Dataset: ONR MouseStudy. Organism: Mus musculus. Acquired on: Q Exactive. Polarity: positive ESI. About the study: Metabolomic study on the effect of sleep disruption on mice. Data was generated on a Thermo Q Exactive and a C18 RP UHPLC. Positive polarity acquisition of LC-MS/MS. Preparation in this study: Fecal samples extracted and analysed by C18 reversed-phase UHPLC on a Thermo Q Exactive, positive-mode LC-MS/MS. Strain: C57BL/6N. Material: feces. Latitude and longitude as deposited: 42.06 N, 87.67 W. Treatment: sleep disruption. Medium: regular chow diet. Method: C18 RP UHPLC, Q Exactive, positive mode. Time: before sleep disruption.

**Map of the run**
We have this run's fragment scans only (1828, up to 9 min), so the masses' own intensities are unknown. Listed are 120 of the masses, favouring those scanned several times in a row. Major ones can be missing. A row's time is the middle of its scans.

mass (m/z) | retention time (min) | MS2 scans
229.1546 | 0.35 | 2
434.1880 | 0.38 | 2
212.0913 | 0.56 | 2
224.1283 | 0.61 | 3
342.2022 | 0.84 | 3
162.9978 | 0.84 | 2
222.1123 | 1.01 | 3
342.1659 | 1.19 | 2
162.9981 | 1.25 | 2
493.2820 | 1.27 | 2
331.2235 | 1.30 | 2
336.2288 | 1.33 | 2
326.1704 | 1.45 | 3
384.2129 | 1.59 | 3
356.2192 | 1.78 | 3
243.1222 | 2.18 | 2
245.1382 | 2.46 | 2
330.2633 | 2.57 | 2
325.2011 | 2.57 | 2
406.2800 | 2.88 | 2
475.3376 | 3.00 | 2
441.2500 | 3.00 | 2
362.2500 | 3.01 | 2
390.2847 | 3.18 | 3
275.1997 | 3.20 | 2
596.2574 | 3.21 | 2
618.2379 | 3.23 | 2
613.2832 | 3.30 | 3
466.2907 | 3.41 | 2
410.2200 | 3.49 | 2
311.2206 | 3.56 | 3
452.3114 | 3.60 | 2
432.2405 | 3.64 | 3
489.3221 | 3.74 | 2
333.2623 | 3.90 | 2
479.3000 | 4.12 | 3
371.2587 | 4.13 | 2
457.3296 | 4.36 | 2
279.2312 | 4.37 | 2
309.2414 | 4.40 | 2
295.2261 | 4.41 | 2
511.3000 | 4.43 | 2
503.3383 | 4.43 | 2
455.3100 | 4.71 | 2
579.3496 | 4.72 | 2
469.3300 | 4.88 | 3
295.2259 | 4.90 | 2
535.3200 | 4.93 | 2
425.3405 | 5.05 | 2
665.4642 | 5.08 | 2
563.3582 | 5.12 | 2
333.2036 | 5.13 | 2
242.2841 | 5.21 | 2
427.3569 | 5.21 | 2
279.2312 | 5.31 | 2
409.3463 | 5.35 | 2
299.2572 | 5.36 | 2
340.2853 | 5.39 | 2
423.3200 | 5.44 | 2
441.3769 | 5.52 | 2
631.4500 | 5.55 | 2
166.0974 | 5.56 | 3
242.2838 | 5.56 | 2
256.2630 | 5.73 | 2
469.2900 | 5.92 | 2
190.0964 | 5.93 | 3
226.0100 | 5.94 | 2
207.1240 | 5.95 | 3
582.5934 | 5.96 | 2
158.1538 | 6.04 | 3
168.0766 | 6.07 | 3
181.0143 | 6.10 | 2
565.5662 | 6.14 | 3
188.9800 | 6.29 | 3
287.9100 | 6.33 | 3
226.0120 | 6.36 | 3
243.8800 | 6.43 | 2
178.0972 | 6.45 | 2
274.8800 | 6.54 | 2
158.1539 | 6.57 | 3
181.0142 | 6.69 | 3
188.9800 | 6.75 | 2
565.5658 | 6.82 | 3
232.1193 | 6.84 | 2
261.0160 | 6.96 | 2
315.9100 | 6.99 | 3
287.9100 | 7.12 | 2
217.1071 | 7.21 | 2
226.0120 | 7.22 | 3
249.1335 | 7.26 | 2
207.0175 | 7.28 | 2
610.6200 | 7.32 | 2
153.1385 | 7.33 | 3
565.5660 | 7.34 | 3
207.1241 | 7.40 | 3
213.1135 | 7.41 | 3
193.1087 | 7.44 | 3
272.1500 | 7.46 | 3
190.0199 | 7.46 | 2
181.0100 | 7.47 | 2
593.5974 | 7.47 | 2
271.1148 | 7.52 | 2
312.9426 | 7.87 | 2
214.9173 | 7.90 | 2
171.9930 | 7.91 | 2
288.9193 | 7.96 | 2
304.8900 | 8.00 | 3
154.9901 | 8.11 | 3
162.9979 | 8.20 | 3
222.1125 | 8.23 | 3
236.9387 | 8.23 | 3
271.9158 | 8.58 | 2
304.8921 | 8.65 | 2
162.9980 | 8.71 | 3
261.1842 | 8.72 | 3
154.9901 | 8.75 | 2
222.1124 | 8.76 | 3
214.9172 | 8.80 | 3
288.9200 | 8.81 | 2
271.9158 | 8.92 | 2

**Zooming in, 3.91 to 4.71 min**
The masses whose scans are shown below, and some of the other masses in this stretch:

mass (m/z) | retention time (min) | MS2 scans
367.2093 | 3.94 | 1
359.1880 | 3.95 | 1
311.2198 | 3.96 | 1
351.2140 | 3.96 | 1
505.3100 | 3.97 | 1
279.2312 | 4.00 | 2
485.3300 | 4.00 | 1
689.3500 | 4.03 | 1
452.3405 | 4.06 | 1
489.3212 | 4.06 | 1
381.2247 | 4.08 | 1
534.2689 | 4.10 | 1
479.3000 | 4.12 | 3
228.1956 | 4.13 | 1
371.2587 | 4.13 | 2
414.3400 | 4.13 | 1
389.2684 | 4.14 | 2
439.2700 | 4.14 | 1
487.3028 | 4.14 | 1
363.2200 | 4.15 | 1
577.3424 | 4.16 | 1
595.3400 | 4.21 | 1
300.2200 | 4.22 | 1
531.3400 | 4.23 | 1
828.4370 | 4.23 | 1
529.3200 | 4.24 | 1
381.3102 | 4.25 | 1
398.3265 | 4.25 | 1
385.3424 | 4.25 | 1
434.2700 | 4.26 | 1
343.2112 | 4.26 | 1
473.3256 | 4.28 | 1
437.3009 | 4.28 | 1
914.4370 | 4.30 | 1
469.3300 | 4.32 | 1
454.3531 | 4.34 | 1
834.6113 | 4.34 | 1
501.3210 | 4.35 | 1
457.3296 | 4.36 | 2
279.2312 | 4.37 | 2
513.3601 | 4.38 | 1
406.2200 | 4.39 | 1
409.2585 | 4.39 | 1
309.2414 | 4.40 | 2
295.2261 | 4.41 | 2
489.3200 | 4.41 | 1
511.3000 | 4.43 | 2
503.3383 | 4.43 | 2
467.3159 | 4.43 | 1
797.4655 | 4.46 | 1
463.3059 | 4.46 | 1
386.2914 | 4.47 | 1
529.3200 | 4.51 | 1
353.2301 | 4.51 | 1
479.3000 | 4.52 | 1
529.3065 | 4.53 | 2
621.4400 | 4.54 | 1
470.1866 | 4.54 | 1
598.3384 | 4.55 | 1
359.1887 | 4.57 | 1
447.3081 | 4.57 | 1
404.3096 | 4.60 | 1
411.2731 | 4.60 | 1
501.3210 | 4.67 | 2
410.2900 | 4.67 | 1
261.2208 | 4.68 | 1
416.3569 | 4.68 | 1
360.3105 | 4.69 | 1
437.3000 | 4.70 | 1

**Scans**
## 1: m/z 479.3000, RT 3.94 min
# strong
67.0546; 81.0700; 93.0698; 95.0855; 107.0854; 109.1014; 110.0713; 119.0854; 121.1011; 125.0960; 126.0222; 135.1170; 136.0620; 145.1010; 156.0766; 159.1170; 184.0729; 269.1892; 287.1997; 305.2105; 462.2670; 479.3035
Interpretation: Low-mass fragments fit 159.1170 C12H15+, 145.1010 C11H13+, 135.1170 C10H15+, 119.0854 C9H11+, 109.1014 C8H13+, 107.0854 C8H11+, 95.0855 C7H11+, 93.0698 C7H9+, 81.0700 C6H9+, 67.0546 C5H7+. No confident formula. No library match.

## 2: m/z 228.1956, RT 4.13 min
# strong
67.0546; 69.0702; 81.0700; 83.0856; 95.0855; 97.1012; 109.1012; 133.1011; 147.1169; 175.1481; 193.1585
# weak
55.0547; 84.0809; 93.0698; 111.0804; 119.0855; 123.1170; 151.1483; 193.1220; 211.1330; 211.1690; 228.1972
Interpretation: The ion is C13H26NO2+. Class: Fatty Acyls.
Peak assignments: m/z 55.0547 C4H7+ | m/z 67.0546 C5H7+ | m/z 69.0702 C5H9+ | m/z 81.0700 C6H9+ | m/z 83.0856 C6H11+ | m/z 84.0809 C5H10N+ | m/z 93.0698 C7H9+ | m/z 95.0855 C7H11+ | m/z 97.1012 C7H13+ | m/z 109.1012 C8H13+ | m/z 111.0804 C7H11O+ | m/z 119.0855 C9H11+ | m/z 123.1170 C9H15+ | m/z 147.1169 C11H15+ | m/z 151.1483 C11H19+ loss of C2H7NO2 | m/z 175.1481 C13H19+ loss of 2 H2O + NH3 | m/z 193.1585 C13H21O+ loss of H2O + NH3 | m/z 211.1690 C13H23O2+ loss of NH3 | m/z 228.1972 C13H26NO2+ precursor

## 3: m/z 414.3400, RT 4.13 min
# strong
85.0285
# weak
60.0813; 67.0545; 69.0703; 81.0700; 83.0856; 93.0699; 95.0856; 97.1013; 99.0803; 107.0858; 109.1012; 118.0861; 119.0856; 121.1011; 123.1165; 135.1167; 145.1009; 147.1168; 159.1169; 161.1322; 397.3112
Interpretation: C24H48NO2S+ fits the precursor's mass; [M+H]+ of C24H47NO2S. Structure not assigned.
Peak assignments: m/z 60.0813 C3H10N+ | m/z 67.0545 C5H7+ | m/z 69.0703 C5H9+ | m/z 81.0700 C6H9+ | m/z 83.0856 C6H11+ | m/z 85.0285 C4H5O2+ | m/z 93.0699 C7H9+ | m/z 95.0856 C7H11+ | m/z 97.1013 C7H13+ | m/z 99.0803 C6H11O+ | m/z 107.0858 C8H11+ | m/z 109.1012 C8H13+ | m/z 118.0861 C5H12NO2+ | m/z 119.0856 C9H11+ | m/z 123.1165 C9H15+ | m/z 135.1167 C10H15+ | m/z 145.1009 C11H13+ | m/z 147.1168 C11H15+ | m/z 159.1169 C12H15+ | m/z 161.1322 C12H17+ | m/z 397.3112 C24H45O2S+ loss of NH3

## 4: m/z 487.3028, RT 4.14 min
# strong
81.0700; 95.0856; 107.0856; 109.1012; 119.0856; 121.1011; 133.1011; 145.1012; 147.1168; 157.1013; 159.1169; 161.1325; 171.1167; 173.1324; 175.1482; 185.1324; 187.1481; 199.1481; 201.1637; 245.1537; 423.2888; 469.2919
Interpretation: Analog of ilexgeninA (CC1CCC2(C(=O)O)CCC3(C)C(=CCC4C5(C)CCC(O)C(C)(C(=O)O)C5CCC43C)C2C1(C)O); mass difference -16.0313, -CH4. That gives C29H42O6 ([M+H]+). The formula is firmer than the structure.
Peak assignments: m/z 81.0700 C6H9+ | m/z 95.0856 C7H11+ | m/z 107.0856 C8H11+ | m/z 109.1012 C8H13+ | m/z 119.0856 C9H11+ | m/z 145.1012 C11H13+ | m/z 147.1168 C11H15+ | m/z 157.1013 C12H13+ | m/z 159.1169 C12H15+ | m/z 161.1325 C12H17+ | m/z 171.1167 C13H15+ | m/z 173.1324 C13H17+ | m/z 175.1482 C13H19+ | m/z 185.1324 C14H17+ | m/z 187.1481 C14H19+ | m/z 199.1481 C15H19+ | m/z 201.1637 C15H21+ | m/z 423.2888 C28H39O3+ loss of CH2O2 + H2O | m/z 469.2919 C29H41O5+ loss of H2O

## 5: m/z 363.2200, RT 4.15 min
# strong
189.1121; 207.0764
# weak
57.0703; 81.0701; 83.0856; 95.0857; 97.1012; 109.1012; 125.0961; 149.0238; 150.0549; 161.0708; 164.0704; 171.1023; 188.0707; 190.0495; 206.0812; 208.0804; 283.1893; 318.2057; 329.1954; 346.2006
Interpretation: Low-mass fragments fit 171.1023 C9H15O3+, 97.1012 C7H13+, 95.0857 C7H11+, 81.0701 C6H9+, 57.0703 C4H9+. No confident formula. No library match.

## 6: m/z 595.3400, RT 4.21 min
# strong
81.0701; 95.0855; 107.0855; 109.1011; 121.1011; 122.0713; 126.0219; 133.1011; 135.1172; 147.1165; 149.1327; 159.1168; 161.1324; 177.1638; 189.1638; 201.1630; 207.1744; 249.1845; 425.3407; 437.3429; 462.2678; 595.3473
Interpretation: Low-mass fragments fit 161.1324 C12H17+, 159.1168 C12H15+, 149.1327 C11H17+, 147.1165 C11H15+, 135.1172 C10H15+, 109.1011 C8H13+, 107.0855 C8H11+, 95.0855 C7H11+, 81.0701 C6H9+. No confident formula. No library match.

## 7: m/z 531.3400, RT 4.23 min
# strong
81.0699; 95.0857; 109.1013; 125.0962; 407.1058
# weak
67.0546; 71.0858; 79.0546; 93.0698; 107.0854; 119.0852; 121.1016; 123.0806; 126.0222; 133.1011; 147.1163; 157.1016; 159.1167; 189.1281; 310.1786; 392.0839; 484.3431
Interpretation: Low-mass fragments fit 159.1167 C12H15+, 157.1016 C12H13+, 147.1163 C11H15+, 119.0852 C9H11+, 109.1013 C8H13+, 107.0854 C8H11+, 95.0857 C7H11+, 93.0698 C7H9+, 81.0699 C6H9+, 79.0546 C6H7+, 71.0858 C5H11+, 67.0546 C5H7+. No confident formula. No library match.

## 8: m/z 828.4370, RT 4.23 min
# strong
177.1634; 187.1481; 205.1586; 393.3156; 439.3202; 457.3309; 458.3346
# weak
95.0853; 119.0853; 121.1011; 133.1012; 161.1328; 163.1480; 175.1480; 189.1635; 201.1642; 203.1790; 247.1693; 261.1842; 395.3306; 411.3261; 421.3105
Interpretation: Ion C41H66NO16+, likely [M+NH4]+ of C41H62O16; structure open.
Peak assignments: m/z 95.0853 C7H11+ | m/z 119.0853 C9H11+ | m/z 161.1328 C12H17+ | m/z 163.1480 C12H19+ | m/z 175.1480 C13H19+ | m/z 177.1634 C13H21+ | m/z 187.1481 C14H19+ | m/z 189.1635 C14H21+ | m/z 201.1642 C15H21+ | m/z 203.1790 C15H23+ | m/z 205.1586 C14H21O+ | m/z 247.1693 C16H23O2+ | m/z 261.1842 C17H25O2+ | m/z 393.3156 C28H41O+ | m/z 395.3306 C28H43O+ | m/z 411.3261 C28H43O2+ | m/z 421.3105 C29H41O2+ | m/z 439.3202 C29H43O3+ | m/z 457.3309 C29H45O4+

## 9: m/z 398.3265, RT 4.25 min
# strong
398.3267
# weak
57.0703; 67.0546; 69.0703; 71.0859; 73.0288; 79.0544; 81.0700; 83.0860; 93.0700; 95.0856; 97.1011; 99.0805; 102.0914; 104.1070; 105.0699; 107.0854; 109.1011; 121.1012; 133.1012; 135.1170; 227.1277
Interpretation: The ion is C23H44NO4+.
Peak assignments: m/z 57.0703 C4H9+ | m/z 67.0546 C5H7+ | m/z 69.0703 C5H9+ | m/z 71.0859 C5H11+ | m/z 73.0288 C3H5O2+ | m/z 79.0544 C6H7+ | m/z 81.0700 C6H9+ | m/z 83.0860 C6H11+ | m/z 93.0700 C7H9+ | m/z 95.0856 C7H11+ | m/z 97.1011 C7H13+ | m/z 99.0805 C6H11O+ | m/z 102.0914 C5H12NO+ | m/z 104.1070 C5H14NO+ | m/z 105.0699 C8H9+ | m/z 107.0854 C8H11+ | m/z 109.1011 C8H13+ | m/z 135.1170 C10H15+ | m/z 227.1277 C12H19O4+ | m/z 398.3267 C23H44NO4+ precursor

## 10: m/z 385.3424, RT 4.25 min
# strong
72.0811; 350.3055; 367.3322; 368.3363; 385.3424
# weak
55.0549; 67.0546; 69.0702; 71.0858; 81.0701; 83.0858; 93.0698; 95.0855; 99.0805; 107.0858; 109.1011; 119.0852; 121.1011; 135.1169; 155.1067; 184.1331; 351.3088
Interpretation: Ion C22H45N2O3+, likely [M+H]+ of C22H44N2O3; structure open.
Peak assignments: m/z 55.0549 C4H7+ | m/z 67.0546 C5H7+ | m/z 69.0702 C5H9+ | m/z 71.0858 C5H11+ | m/z 72.0811 C4H10N+ | m/z 81.0701 C6H9+ | m/z 83.0858 C6H11+ | m/z 93.0698 C7H9+ | m/z 95.0855 C7H11+ | m/z 99.0805 C6H11O+ | m/z 107.0858 C8H11+ | m/z 109.1011 C8H13+ | m/z 119.0852 C9H11+ | m/z 135.1169 C10H15+ | m/z 155.1067 C9H15O2+ | m/z 184.1331 C10H18NO2+ | m/z 350.3055 C22H40NO2+ loss of H2O + NH3 | m/z 367.3322 C22H43N2O2+ loss of H2O | m/z 385.3424 C22H45N2O3+ precursor

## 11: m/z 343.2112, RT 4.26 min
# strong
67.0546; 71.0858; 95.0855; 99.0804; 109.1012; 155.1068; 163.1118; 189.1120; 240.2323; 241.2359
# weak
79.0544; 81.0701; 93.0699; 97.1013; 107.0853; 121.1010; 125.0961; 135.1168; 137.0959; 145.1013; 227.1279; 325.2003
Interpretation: Ion formula probably C18H31O6+.
Peak assignments: m/z 67.0546 C5H7+ | m/z 71.0858 C5H11+ | m/z 79.0544 C6H7+ | m/z 81.0701 C6H9+ | m/z 93.0699 C7H9+ | m/z 95.0855 C7H11+ | m/z 97.1013 C7H13+ | m/z 99.0804 C6H11O+ | m/z 107.0853 C8H11+ | m/z 109.1012 C8H13+ | m/z 125.0961 C8H13O+ | m/z 135.1168 C10H15+ | m/z 137.0959 C9H13O+ | m/z 145.1013 C11H13+ | m/z 155.1068 C9H15O2+ | m/z 163.1118 C11H15O+ | m/z 189.1120 C9H17O4+ | m/z 227.1279 C12H19O4+ | m/z 325.2003 C18H29O5+ loss of H2O

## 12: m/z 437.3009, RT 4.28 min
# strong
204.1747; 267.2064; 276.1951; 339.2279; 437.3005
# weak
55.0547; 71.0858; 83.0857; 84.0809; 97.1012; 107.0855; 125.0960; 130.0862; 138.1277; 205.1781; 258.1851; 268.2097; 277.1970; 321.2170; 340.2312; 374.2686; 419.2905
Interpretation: Ion formula probably C24H41N2O5+.
Peak assignments: m/z 55.0547 C4H7+ | m/z 71.0858 C5H11+ | m/z 83.0857 C6H11+ | m/z 84.0809 C5H10N+ | m/z 97.1012 C7H13+ | m/z 107.0855 C8H11+ | m/z 125.0960 C8H13O+ | m/z 130.0862 C6H12NO2+ | m/z 138.1277 C9H16N+ | m/z 204.1747 C14H22N+ | m/z 258.1851 C17H24NO+ | m/z 267.2064 C15H27N2O2+ | m/z 276.1951 C17H26NO2+ | m/z 321.2170 C18H29N2O3+ | m/z 339.2279 C18H31N2O4+ loss of C6H10O | m/z 374.2686 C23H36NO3+ loss of CH5NO2 | m/z 419.2905 C24H39N2O4+ loss of H2O | m/z 437.3005 C24H41N2O5+ precursor

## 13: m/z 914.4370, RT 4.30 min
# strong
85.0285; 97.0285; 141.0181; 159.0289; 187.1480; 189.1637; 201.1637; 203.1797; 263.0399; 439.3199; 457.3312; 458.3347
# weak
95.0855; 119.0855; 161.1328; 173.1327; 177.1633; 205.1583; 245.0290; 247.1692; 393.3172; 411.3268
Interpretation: Ion C44H68NO19+, likely [M+NH4]+ of C44H64O19; structure open.
Peak assignments: m/z 85.0285 C4H5O2+ | m/z 95.0855 C7H11+ | m/z 97.0285 C5H5O2+ | m/z 119.0855 C9H11+ | m/z 141.0181 C6H5O4+ | m/z 159.0289 C6H7O5+ | m/z 161.1328 C12H17+ | m/z 173.1327 C13H17+ | m/z 177.1633 C13H21+ | m/z 187.1480 C14H19+ | m/z 189.1637 C14H21+ | m/z 201.1637 C15H21+ | m/z 203.1797 C15H23+ | m/z 205.1583 C14H21O+ | m/z 245.0290 C9H9O8+ | m/z 247.1692 C16H23O2+ | m/z 263.0399 C9H11O9+ | m/z 393.3172 C28H41O+ | m/z 411.3268 C28H43O2+ | m/z 439.3199 C29H43O3+ | m/z 457.3312 C29H45O4+

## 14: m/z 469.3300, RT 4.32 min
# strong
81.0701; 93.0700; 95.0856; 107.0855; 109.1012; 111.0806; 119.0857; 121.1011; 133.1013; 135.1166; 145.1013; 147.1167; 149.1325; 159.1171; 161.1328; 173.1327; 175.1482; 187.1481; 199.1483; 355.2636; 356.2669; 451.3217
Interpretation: The ion is C30H45O4+. Class: Prenol lipids. A better scan would help confirm this.
Peak assignments: m/z 81.0701 C6H9+ | m/z 93.0700 C7H9+ | m/z 95.0856 C7H11+ | m/z 107.0855 C8H11+ | m/z 109.1012 C8H13+ | m/z 111.0806 C7H11O+ | m/z 119.0857 C9H11+ | m/z 135.1166 C10H15+ | m/z 145.1013 C11H13+ | m/z 147.1167 C11H15+ | m/z 149.1325 C11H17+ | m/z 159.1171 C12H15+ | m/z 161.1328 C12H17+ | m/z 173.1327 C13H17+ | m/z 175.1482 C13H19+ | m/z 187.1481 C14H19+ | m/z 199.1483 C15H19+ | m/z 355.2636 C24H35O2+ | m/z 451.3217 C30H43O3+ loss of H2O

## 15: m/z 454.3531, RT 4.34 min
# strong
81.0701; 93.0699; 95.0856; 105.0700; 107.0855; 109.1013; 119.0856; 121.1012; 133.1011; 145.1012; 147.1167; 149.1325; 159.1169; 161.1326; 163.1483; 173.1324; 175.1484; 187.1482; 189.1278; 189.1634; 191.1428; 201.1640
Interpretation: Ion formula probably C26H48NO5+.
Peak assignments: m/z 81.0701 C6H9+ | m/z 93.0699 C7H9+ | m/z 95.0856 C7H11+ | m/z 105.0700 C8H9+ | m/z 107.0855 C8H11+ | m/z 109.1013 C8H13+ | m/z 119.0856 C9H11+ | m/z 145.1012 C11H13+ | m/z 147.1167 C11H15+ | m/z 149.1325 C11H17+ | m/z 159.1169 C12H15+ | m/z 161.1326 C12H17+ | m/z 163.1483 C12H19+ | m/z 173.1324 C13H17+ | m/z 175.1484 C13H19+ | m/z 187.1482 C14H19+ | m/z 189.1278 C13H17O+ | m/z 189.1634 C14H21+ | m/z 191.1428 C13H19O+ | m/z 201.1640 C15H21+

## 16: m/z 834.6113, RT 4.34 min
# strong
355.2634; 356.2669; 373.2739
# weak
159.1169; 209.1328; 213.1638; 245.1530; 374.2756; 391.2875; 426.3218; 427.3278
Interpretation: The ion is C48H84NO10+. Class: Steroids and steroid derivatives.
Peak assignments: m/z 355.2634 C24H35O2+ | m/z 373.2739 C24H37O3+ | m/z 426.3218 C24H44NO5+

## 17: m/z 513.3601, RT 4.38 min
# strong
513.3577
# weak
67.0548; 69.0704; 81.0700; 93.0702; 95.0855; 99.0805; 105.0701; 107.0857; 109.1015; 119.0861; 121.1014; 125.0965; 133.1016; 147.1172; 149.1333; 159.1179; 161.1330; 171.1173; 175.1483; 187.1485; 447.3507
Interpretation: Low-mass fragments fit 171.1173 C13H15+, 161.1330 C12H17+, 149.1333 C11H17+, 147.1172 C11H15+, 125.0965 C8H13O+, 119.0861 C9H11+, 109.1015 C8H13+, 107.0857 C8H11+, 105.0701 C8H9+, 95.0855 C7H11+, 93.0702 C7H9+, 81.0700 C6H9+, 69.0704 C5H9+, 67.0548 C5H7+. No confident formula. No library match.

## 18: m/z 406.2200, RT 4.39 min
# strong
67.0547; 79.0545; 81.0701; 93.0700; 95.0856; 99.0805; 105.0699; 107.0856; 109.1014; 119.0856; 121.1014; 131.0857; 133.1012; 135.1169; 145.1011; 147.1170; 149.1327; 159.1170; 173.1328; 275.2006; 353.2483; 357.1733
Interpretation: Low-mass fragments fit 173.1328 C13H17+, 159.1170 C12H15+, 149.1327 C11H17+, 147.1170 C11H15+, 145.1011 C11H13+, 135.1169 C10H15+, 131.0857 C10H11+, 119.0856 C9H11+, 109.1014 C8H13+, 107.0856 C8H11+, 105.0699 C8H9+, 95.0856 C7H11+, 93.0700 C7H9+, 81.0701 C6H9+, 79.0545 C6H7+, 67.0547 C5H7+. Ranked ion formulas (unconfirmed): C22H32NO6+ 0.19. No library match.

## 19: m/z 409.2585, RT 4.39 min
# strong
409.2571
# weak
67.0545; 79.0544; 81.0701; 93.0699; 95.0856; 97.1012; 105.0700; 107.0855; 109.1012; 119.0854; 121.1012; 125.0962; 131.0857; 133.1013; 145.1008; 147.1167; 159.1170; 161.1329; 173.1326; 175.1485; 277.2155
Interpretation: Mass differences fit C5H8O4 to 277.2155. Low-mass fragments fit 173.1326 C13H17+, 161.1329 C12H17+, 159.1170 C12H15+, 147.1167 C11H15+, 145.1008 C11H13+, 131.0857 C10H11+, 119.0854 C9H11+, 109.1012 C8H13+, 107.0855 C8H11+, 105.0700 C8H9+, 97.1012 C7H13+, 95.0856 C7H11+, 93.0699 C7H9+, 81.0701 C6H9+, 79.0544 C6H7+, 67.0545 C5H7+. No confident formula. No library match.

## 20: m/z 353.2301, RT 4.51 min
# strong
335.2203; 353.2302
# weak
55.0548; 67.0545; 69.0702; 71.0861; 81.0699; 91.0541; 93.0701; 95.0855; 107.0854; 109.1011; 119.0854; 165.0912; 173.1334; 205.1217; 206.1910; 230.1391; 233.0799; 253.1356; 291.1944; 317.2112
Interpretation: Mass differences fit H2O to 335.2203. Low-mass fragments fit 173.1334 C13H17+, 119.0854 C9H11+, 109.1011 C8H13+, 107.0854 C8H11+, 95.0855 C7H11+, 93.0701 C7H9+, 91.0541 C7H7+, 81.0699 C6H9+, 71.0861 C5H11+, 69.0702 C5H9+, 67.0545 C5H7+, 55.0548 C4H7+. No confident formula. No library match.

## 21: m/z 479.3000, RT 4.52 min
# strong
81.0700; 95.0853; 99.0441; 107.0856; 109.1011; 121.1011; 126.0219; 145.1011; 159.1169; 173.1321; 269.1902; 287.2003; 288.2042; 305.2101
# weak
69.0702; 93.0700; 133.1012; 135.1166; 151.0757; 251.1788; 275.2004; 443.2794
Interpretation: Ion C27H43O7+, likely [M+H]+ of C27H42O7; structure open. Class: Steroids and steroid derivatives.
Peak assignments: m/z 69.0702 C5H9+ | m/z 81.0700 C6H9+ | m/z 93.0700 C7H9+ | m/z 95.0853 C7H11+ | m/z 99.0441 C5H7O2+ | m/z 107.0856 C8H11+ | m/z 109.1011 C8H13+ | m/z 135.1166 C10H15+ | m/z 145.1011 C11H13+ | m/z 151.0757 C9H11O2+ | m/z 159.1169 C12H15+ | m/z 173.1321 C13H17+ | m/z 251.1788 C19H23+ | m/z 269.1902 C19H25O+ | m/z 275.2004 C18H27O2+ | m/z 287.2003 C19H27O2+ | m/z 305.2101 C19H29O3+ | m/z 443.2794 C27H39O5+ loss of 2 H2O

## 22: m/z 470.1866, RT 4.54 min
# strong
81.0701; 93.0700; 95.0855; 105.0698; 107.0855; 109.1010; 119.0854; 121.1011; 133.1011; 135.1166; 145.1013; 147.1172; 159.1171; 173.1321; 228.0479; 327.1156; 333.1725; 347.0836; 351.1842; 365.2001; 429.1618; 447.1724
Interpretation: Low-mass fragments fit 173.1321 C13H17+, 159.1171 C12H15+, 147.1172 C11H15+, 145.1013 C11H13+, 135.1166 C10H15+, 119.0854 C9H11+, 109.1010 C8H13+, 107.0855 C8H11+, 105.0698 C8H9+, 95.0855 C7H11+, 93.0700 C7H9+, 81.0701 C6H9+. No confident formula. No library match.

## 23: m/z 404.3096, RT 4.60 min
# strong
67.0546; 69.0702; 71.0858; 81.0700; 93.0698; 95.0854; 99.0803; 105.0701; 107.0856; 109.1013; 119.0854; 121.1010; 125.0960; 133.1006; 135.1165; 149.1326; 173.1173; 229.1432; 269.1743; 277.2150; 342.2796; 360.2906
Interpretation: Low-mass fragments fit 149.1326 C11H17+, 135.1165 C10H15+, 119.0854 C9H11+, 109.1013 C8H13+, 107.0856 C8H11+, 105.0701 C8H9+, 95.0854 C7H11+, 93.0698 C7H9+, 81.0700 C6H9+, 71.0858 C5H11+, 69.0702 C5H9+, 67.0546 C5H7+. No confident formula. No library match.

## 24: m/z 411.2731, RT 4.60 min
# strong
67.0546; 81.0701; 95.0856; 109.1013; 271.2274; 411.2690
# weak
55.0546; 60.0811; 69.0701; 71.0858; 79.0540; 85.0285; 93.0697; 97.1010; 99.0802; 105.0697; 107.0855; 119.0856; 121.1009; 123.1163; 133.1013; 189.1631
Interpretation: Low-mass fragments fit 123.1163 C9H15+, 119.0856 C9H11+, 109.1013 C8H13+, 107.0855 C8H11+, 105.0697 C8H9+, 97.1010 C7H13+, 95.0856 C7H11+, 93.0697 C7H9+, 85.0285 C4H5O2+, 81.0701 C6H9+, 79.0540 C6H7+, 71.0858 C5H11+, 69.0701 C5H9+, 67.0546 C5H7+, 60.0811 C3H10N+, 55.0546 C4H7+. No confident formula. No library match.

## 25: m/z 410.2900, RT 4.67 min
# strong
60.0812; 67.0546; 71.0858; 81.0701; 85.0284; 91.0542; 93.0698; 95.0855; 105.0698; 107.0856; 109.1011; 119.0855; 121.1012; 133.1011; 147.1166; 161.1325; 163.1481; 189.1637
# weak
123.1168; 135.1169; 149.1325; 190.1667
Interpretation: Ranked ion formulas (unconfirmed): C23H40NO5+ 0.78. Assuming C23H40NO5+: assigned product ions: 189.1637 C14H21+, 163.1481 C12H19+, 161.1325 C12H17+, 149.1325 C11H17+, 147.1166 C11H15+, 135.1169 C10H15+, 123.1168 C9H15+, 119.0855 C9H11+, 109.1011 C8H13+, 107.0856 C8H11+, 105.0698 C8H9+, 95.0855 C7H11+, 93.0698 C7H9+, 91.0542 C7H7+, 85.0284 C4H5O2+, 81.0701 C6H9+, 71.0858 C5H11+, 67.0546 C5H7+, 60.0812 C3H10N+. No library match.

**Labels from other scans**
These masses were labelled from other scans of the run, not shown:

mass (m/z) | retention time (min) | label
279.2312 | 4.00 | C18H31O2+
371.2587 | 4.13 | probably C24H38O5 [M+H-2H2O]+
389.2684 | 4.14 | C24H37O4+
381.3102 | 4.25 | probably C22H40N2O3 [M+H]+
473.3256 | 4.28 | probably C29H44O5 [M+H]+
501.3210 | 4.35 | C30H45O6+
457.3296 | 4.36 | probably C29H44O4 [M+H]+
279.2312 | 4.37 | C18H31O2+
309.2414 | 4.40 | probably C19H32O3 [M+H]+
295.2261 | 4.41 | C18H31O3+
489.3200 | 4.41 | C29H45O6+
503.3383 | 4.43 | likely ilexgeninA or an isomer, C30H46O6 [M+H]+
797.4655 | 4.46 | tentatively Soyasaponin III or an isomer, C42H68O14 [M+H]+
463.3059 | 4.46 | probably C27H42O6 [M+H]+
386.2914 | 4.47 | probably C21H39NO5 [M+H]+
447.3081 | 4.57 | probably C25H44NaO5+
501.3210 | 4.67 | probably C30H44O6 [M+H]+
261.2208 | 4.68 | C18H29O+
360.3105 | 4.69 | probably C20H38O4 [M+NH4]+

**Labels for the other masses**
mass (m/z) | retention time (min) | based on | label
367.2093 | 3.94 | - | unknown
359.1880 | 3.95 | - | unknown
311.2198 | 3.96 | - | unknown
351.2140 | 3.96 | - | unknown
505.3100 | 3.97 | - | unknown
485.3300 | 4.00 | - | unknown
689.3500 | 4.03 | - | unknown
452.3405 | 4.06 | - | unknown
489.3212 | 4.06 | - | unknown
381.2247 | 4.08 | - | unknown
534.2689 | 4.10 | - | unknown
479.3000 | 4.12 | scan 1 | unknown
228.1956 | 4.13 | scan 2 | C13H26NO2+
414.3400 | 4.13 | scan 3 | probably C24H47NO2S [M+H]+
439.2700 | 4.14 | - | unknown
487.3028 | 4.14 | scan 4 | probably C29H42O6 [M+H]+
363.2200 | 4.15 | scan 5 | unknown
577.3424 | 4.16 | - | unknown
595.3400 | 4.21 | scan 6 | unknown
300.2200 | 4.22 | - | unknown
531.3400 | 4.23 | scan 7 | unknown
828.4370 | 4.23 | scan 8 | probably C41H62O16 [M+NH4]+
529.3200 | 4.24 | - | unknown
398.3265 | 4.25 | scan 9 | C23H44NO4+
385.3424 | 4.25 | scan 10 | probably C22H44N2O3 [M+H]+
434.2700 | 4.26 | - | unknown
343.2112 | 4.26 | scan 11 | tentatively C18H31O6+
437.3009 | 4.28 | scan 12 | tentatively C24H41N2O5+
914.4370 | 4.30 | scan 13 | probably C44H64O19 [M+NH4]+
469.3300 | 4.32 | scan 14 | probably C30H45O4+
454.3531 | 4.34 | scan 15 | tentatively C26H48NO5+
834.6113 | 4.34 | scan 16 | C48H84NO10+
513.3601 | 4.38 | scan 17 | unknown
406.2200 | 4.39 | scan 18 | unknown
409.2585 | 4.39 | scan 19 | unknown
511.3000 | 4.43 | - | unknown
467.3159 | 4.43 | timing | probably [M+H-2H2O]+ of the molecule that gives 503.3383 (likely ilexgeninA or an isomer)
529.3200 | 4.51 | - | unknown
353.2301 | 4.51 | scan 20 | unknown
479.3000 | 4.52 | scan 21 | probably C27H42O7 [M+H]+
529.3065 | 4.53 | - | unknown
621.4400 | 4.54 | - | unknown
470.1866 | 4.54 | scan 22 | unknown
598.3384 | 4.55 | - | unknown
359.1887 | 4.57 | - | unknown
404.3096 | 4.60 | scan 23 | unknown
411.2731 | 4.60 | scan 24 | unknown
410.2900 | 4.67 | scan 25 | unknown
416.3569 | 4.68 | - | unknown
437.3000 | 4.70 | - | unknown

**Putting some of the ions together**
- At 4.43 min, 2 masses probably come from one molecule, likely ilexgeninA or an isomer (C30H46O6): 503.3383 [M+H]+ and 467.3159 [M+H-2H2O]+.